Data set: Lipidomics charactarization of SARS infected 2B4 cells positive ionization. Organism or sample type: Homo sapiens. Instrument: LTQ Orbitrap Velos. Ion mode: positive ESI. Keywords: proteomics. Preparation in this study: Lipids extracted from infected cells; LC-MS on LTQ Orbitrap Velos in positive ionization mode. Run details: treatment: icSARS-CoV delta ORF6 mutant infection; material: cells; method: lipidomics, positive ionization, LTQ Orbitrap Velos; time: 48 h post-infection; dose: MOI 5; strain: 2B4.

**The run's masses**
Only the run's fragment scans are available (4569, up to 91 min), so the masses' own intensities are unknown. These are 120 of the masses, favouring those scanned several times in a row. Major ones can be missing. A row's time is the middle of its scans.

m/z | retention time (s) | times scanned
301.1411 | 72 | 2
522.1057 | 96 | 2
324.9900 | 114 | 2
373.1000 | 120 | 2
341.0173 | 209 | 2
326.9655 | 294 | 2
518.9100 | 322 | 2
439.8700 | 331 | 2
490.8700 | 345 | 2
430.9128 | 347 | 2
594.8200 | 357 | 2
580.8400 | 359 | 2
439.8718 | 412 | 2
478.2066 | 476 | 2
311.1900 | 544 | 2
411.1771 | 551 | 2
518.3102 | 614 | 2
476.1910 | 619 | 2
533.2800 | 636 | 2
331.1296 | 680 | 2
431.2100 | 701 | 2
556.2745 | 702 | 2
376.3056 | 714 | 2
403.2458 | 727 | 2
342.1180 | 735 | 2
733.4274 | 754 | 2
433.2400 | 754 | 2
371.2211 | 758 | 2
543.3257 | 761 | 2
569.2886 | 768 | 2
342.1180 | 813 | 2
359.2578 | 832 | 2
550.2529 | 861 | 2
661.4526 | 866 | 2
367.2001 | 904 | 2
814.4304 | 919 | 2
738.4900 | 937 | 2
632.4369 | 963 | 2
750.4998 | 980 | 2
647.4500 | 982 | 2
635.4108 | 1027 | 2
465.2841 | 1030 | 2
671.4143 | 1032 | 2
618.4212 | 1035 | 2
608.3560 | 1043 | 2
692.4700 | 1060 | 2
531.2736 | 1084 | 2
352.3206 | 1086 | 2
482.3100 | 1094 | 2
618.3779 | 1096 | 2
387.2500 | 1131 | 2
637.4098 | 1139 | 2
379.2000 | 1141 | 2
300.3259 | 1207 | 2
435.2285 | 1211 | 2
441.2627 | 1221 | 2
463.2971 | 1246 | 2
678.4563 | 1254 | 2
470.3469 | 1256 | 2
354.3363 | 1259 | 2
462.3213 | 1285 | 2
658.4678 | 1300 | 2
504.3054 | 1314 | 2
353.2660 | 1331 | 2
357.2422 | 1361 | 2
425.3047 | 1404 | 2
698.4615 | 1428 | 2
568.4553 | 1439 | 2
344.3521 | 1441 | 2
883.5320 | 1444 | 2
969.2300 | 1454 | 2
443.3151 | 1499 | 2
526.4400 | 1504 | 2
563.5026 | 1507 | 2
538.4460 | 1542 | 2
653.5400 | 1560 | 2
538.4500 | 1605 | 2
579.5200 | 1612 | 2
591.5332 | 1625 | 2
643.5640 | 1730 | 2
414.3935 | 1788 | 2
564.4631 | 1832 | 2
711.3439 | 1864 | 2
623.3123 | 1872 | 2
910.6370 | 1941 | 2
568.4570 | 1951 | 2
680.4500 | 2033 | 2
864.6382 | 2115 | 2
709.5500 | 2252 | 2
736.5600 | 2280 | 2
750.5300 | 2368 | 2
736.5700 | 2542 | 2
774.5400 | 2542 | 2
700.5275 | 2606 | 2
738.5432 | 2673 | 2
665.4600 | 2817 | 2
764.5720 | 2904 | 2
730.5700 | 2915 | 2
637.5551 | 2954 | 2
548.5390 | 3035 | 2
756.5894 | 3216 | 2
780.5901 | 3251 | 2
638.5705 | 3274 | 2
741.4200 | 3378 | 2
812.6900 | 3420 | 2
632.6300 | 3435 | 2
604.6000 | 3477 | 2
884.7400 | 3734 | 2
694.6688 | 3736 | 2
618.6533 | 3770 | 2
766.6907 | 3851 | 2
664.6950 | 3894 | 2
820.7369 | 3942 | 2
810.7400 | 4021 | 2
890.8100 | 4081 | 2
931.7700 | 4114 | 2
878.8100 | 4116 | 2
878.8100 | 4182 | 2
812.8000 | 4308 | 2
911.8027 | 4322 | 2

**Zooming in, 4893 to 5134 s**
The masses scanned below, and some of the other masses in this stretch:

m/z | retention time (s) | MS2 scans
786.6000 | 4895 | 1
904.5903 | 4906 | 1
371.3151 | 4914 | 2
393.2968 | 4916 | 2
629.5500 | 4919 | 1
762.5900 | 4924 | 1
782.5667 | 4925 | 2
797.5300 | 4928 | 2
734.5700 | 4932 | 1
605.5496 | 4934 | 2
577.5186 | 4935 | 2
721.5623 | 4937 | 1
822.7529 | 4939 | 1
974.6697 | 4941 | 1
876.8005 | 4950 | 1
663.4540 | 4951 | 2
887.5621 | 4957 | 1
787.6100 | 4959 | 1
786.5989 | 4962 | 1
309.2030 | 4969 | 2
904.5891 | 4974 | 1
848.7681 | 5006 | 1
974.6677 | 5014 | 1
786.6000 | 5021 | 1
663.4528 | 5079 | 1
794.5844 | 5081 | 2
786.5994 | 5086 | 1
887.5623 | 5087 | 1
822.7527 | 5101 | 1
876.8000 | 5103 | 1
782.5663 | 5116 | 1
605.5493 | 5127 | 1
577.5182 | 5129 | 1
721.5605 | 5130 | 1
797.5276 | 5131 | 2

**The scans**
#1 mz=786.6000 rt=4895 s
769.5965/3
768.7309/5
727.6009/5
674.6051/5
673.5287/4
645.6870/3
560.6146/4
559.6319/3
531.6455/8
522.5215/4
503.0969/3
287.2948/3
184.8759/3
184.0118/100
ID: Best ion formula, uncertain: C44H85NO8P+.

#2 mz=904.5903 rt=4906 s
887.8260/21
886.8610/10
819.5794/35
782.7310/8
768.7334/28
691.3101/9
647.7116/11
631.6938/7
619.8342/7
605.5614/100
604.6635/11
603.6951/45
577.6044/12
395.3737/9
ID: A weak lead: PI 38:4, C47H83O13P, [M+NH4]+.

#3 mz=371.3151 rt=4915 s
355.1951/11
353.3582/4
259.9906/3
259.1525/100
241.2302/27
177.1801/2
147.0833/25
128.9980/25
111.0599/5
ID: The ion is C22H43O4+. A better scan would help confirm this. Some main peaks are unassigned, so the spectrum may be mixed.

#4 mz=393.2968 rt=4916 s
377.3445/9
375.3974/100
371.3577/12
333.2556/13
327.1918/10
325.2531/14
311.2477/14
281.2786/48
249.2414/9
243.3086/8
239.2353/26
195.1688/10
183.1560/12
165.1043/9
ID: Best ion formula, uncertain: C22H42NaO4+. A better scan would help confirm this.

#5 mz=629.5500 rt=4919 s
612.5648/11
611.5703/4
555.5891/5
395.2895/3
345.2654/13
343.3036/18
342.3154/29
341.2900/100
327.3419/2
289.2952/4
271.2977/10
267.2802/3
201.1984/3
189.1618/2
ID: Best ion formula, uncertain: C41H73O4+. Some main peaks are unassigned, so the spectrum may be mixed.

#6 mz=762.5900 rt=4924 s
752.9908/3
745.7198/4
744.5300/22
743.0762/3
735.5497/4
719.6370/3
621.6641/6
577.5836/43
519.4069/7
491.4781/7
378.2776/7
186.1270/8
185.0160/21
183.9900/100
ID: Best ion formula, uncertain: C44H81N3O5P+. This ion alone may not settle the call. Estimated probability 0.53.
Peak assignments: 183.9900 C5H3N3O3P+; 186.1270 C13H16N+

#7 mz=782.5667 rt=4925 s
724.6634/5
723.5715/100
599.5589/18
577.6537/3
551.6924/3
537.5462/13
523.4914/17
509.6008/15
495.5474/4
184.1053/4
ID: Best ion formula, uncertain: C44H81NO8P+. Estimated probability 0.51.
Peak assignments: 599.5589 C37H75O5+; 723.5715 C43H80O6P+

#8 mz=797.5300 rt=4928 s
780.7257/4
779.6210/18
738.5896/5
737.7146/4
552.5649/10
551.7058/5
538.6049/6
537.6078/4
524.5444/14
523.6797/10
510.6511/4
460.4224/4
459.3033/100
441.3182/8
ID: Best ion formula, uncertain: C42H79NaO10P+. A better scan would help confirm this.

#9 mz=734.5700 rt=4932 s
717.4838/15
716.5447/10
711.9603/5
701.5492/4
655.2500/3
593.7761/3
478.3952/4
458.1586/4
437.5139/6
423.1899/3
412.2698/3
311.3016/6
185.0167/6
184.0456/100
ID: Best ion formula, uncertain: C40H81NO8P+.

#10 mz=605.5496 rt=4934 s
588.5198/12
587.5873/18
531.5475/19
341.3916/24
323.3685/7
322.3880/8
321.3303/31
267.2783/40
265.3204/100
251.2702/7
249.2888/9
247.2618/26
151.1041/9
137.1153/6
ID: Best ion formula, uncertain: C39H73O4+. Some main peaks are unassigned, so the spectrum may be mixed.

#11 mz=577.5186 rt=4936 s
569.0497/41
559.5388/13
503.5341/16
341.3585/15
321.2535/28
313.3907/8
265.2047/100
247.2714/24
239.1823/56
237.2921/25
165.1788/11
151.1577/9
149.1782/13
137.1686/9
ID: The ion is C37H69O4+. A better scan would help confirm this. Some main peaks are unassigned, so the spectrum may be mixed.

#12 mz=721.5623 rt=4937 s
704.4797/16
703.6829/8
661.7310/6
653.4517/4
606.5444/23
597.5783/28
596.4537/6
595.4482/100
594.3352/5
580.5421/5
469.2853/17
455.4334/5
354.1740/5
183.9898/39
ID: Best ion formula, uncertain: C42H78N2O5P+. A better scan would help confirm this.

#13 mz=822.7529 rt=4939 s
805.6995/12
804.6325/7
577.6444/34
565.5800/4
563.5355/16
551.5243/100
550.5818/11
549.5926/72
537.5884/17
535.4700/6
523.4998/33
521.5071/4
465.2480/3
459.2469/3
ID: Best ion formula, uncertain: C51H100NO6+.

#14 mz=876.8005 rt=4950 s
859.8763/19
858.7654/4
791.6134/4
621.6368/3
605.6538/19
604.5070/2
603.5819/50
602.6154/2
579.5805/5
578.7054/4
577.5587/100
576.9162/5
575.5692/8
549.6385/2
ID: Best ion formula, uncertain: C55H106NO6+. A better scan would help confirm this.

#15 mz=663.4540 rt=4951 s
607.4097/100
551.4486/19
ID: The ion is C42H64O4P+. A better scan would help confirm this.

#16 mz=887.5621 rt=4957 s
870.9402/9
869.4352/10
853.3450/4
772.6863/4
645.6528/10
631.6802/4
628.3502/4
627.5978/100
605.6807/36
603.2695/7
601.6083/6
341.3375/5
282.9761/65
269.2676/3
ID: Best ion formula, uncertain: C47H84O13P+. A better scan would help confirm this.

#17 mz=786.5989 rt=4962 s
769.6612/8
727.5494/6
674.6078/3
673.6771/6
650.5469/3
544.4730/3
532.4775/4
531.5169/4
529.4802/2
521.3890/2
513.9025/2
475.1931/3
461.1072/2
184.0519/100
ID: Best ion formula, uncertain: C44H85NO8P+. Estimated probability 0.74. Class: Glycerophospholipids.

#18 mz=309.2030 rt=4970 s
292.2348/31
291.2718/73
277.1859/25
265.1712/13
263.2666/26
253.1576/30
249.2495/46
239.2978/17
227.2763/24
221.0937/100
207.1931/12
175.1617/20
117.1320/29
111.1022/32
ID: Best ion formula, uncertain: C16H30NaO4+. A better scan would help confirm this. Some main peaks are unassigned, so the spectrum may be mixed.

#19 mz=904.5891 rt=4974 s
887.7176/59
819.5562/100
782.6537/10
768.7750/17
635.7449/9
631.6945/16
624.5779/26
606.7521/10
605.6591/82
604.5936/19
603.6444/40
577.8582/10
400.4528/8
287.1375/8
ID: Best ion formula, uncertain: C47H87NO13P+.

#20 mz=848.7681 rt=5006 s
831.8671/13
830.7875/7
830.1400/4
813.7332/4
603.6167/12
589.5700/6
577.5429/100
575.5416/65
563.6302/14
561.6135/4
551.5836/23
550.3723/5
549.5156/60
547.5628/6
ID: Best ion formula, uncertain: C53H102NO6+. Estimated probability 0.79. Class: Glycerolipids.
Peak assignments: 575.5416 C38H71O3+

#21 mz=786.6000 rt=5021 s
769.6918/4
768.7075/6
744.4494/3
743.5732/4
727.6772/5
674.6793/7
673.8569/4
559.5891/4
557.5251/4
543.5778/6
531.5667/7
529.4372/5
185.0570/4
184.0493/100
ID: Best ion formula, uncertain: C44H85NO8P+. Estimated probability 0.74. Class: Glycerophospholipids.
Peak assignments: 185.0570 C5H14O5P+; 529.4372 C31H62O4P+

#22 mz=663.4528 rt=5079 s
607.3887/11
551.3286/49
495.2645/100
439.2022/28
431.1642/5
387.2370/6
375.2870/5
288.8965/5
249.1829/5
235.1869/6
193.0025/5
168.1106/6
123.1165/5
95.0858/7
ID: [M+H]+ of C42H63O4P; probably Tris(2,4-di-tert-butylphenyl)phosphate, CC(C)(C)c1ccc(OP(=O)(Oc2ccc(C(C)(C)C)cc2C(C)(C)C)Oc2ccc(C(C)(C)C)cc2C(C)(C)C)c(C(C)(C)C)c1 or a near isomer. Estimated probability 0.72. Class: Organic phosphoric acids and derivatives.
Possible structures for C42H63O4P [M+H]+ (probability): Tris(2,4-di-tert-butylphenyl)phosphate, CC(C)(C)c1ccc(OP(=O)(Oc2ccc(C(C)(C)C)cc2C(C)(C)C)Oc2ccc(C(C)(C)C)cc2C(C)(C)C)c(C(C)(C)C)c1 (42%); tris(3,5-ditert-butylphenyl) phosphate, CC(C)(C)c1cc(OP(=O)(Oc2cc(C(C)(C)C)cc(C(C)(C)C)c2)Oc2cc(C(C)(C)C)cc(C(C)(C)C)c2)cc(C(C)(C)C)c1 (4%); something else (54%)
Peak assignments: 95.0858 C7H11+; 123.1165 C9H15+; 439.2022 C26H32O4P+; 495.2645 C30H40O4P+; 551.3286 C34H48O4P+; 607.3887 C38H56O4P+

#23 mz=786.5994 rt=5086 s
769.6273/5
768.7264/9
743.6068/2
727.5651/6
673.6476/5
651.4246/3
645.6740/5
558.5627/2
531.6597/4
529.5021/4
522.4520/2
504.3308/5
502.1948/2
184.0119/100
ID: Best ion formula, uncertain: C44H85NO8P+.

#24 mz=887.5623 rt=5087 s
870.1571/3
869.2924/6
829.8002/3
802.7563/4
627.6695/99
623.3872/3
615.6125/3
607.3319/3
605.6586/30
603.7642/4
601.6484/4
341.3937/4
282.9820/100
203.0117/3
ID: Best ion formula, uncertain: C47H84O13P+. A better scan would help confirm this. Some main peaks are unassigned, so the spectrum may be mixed.

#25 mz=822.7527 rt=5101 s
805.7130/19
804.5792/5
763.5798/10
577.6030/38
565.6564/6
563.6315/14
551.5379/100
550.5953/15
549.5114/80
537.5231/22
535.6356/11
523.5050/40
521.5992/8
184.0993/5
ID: Best ion formula, uncertain: C51H100NO6+. Estimated probability 0.74.
Peak assignments: 537.5231 C35H69O3+; 551.5379 C36H71O3+

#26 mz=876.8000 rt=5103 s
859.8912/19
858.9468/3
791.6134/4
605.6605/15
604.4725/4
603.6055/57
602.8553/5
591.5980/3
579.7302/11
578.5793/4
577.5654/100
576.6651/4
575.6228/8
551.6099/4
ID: The ion is C55H106NO6+. A better scan would help confirm this.

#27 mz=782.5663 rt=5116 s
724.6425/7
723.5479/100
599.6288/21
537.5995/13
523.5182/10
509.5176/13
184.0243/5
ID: The ion is C42H82NNaO8P+. A better scan would help confirm this.

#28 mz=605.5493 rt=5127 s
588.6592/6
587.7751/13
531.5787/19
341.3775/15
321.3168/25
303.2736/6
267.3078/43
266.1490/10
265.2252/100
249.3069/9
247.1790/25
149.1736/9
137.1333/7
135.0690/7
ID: Best ion formula, uncertain: C39H73O4+. A better scan would help confirm this.

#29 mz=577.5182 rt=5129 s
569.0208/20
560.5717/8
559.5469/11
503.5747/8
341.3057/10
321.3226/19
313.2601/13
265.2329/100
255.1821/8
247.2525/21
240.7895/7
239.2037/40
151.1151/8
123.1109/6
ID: The ion is C37H69O4+. A better scan would help confirm this. Some main peaks are unassigned, so the spectrum may be mixed.

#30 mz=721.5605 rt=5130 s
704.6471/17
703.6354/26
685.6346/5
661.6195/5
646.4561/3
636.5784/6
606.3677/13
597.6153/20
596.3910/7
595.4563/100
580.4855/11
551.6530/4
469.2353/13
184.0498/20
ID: Best ion formula, uncertain: C42H78N2O5P+. A better scan would help confirm this.

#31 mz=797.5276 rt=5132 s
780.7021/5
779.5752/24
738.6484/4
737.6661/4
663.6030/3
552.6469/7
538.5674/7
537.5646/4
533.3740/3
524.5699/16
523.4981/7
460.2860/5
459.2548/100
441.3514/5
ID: Best ion formula, uncertain: C42H79NaO10P+. A better scan would help confirm this.

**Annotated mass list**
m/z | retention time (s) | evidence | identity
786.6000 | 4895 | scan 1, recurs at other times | tentatively C44H85NO8P+ (perhaps background, or a peak's tail)
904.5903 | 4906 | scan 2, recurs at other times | tentatively PI 38:4, C47H83O13P [M+NH4]+ (perhaps background, or a peak's tail)
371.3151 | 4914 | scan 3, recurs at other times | probably C22H43O4+ (the spectrum may be mixed) (perhaps background, or a peak's tail)
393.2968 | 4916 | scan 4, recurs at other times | tentatively C22H42NaO4+ (perhaps background, or a peak's tail)
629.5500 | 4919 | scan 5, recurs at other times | tentatively C41H73O4+ (the spectrum may be mixed) (perhaps background, or a peak's tail)
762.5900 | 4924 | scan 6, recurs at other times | tentatively C44H81N3O5P+ (perhaps background, or a peak's tail)
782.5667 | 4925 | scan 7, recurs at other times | tentatively C44H81NO8P+ (perhaps background, or a peak's tail)
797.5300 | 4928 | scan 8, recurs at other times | tentatively C42H79NaO10P+ (perhaps background, or a peak's tail)
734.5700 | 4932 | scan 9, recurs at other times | tentatively C40H81NO8P+ (perhaps background, or a peak's tail)
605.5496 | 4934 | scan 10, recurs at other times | tentatively C39H73O4+ (the spectrum may be mixed) (perhaps background, or a peak's tail)
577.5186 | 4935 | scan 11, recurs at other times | probably C37H69O4+ (the spectrum may be mixed) (perhaps background, or a peak's tail)
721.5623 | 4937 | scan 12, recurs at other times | tentatively C42H78N2O5P+ (perhaps background, or a peak's tail)
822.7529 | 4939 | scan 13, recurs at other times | tentatively C51H100NO6+ (perhaps background, or a peak's tail)
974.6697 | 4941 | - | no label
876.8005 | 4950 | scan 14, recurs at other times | tentatively C55H106NO6+ (perhaps background, or a peak's tail)
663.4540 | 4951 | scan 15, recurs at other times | probably C42H64O4P+ (perhaps background, or a peak's tail)
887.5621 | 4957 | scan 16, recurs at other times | tentatively C47H84O13P+ (perhaps background, or a peak's tail)
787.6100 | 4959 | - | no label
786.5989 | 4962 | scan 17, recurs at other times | tentatively C44H85NO8P+ (perhaps background, or a peak's tail)
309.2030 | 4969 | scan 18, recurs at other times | tentatively C16H30NaO4+ (the spectrum may be mixed) (perhaps background, or a peak's tail)
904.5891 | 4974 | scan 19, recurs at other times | tentatively C47H87NO13P+ (perhaps background, or a peak's tail)
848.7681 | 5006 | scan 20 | tentatively C53H102NO6+
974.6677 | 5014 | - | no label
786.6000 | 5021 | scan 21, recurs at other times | tentatively C44H85NO8P+ (perhaps background, or a peak's tail)
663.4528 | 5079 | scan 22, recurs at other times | likely Tris(2,4-di-tert-butylphenyl)phosphate or an isomer, C42H63O4P [M+H]+, usually a lab contaminant (perhaps background, or a peak's tail)
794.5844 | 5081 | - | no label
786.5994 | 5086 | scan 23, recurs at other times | tentatively C44H85NO8P+ (perhaps background, or a peak's tail)
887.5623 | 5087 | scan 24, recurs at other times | tentatively C47H84O13P+ (the spectrum may be mixed) (perhaps background, or a peak's tail)
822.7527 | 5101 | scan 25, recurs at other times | tentatively C51H100NO6+ (perhaps background, or a peak's tail)
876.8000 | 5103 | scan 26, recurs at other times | probably C55H106NO6+ (perhaps background, or a peak's tail)
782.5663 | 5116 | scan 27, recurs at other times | probably C42H82NNaO8P+ (perhaps background, or a peak's tail)
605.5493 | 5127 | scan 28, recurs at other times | tentatively C39H73O4+ (perhaps background, or a peak's tail)
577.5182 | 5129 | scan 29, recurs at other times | probably C37H69O4+ (the spectrum may be mixed) (perhaps background, or a peak's tail)
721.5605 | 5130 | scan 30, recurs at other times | tentatively C42H78N2O5P+ (perhaps background, or a peak's tail)
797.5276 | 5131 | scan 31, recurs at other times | tentatively C42H79NaO10P+ (perhaps background, or a peak's tail)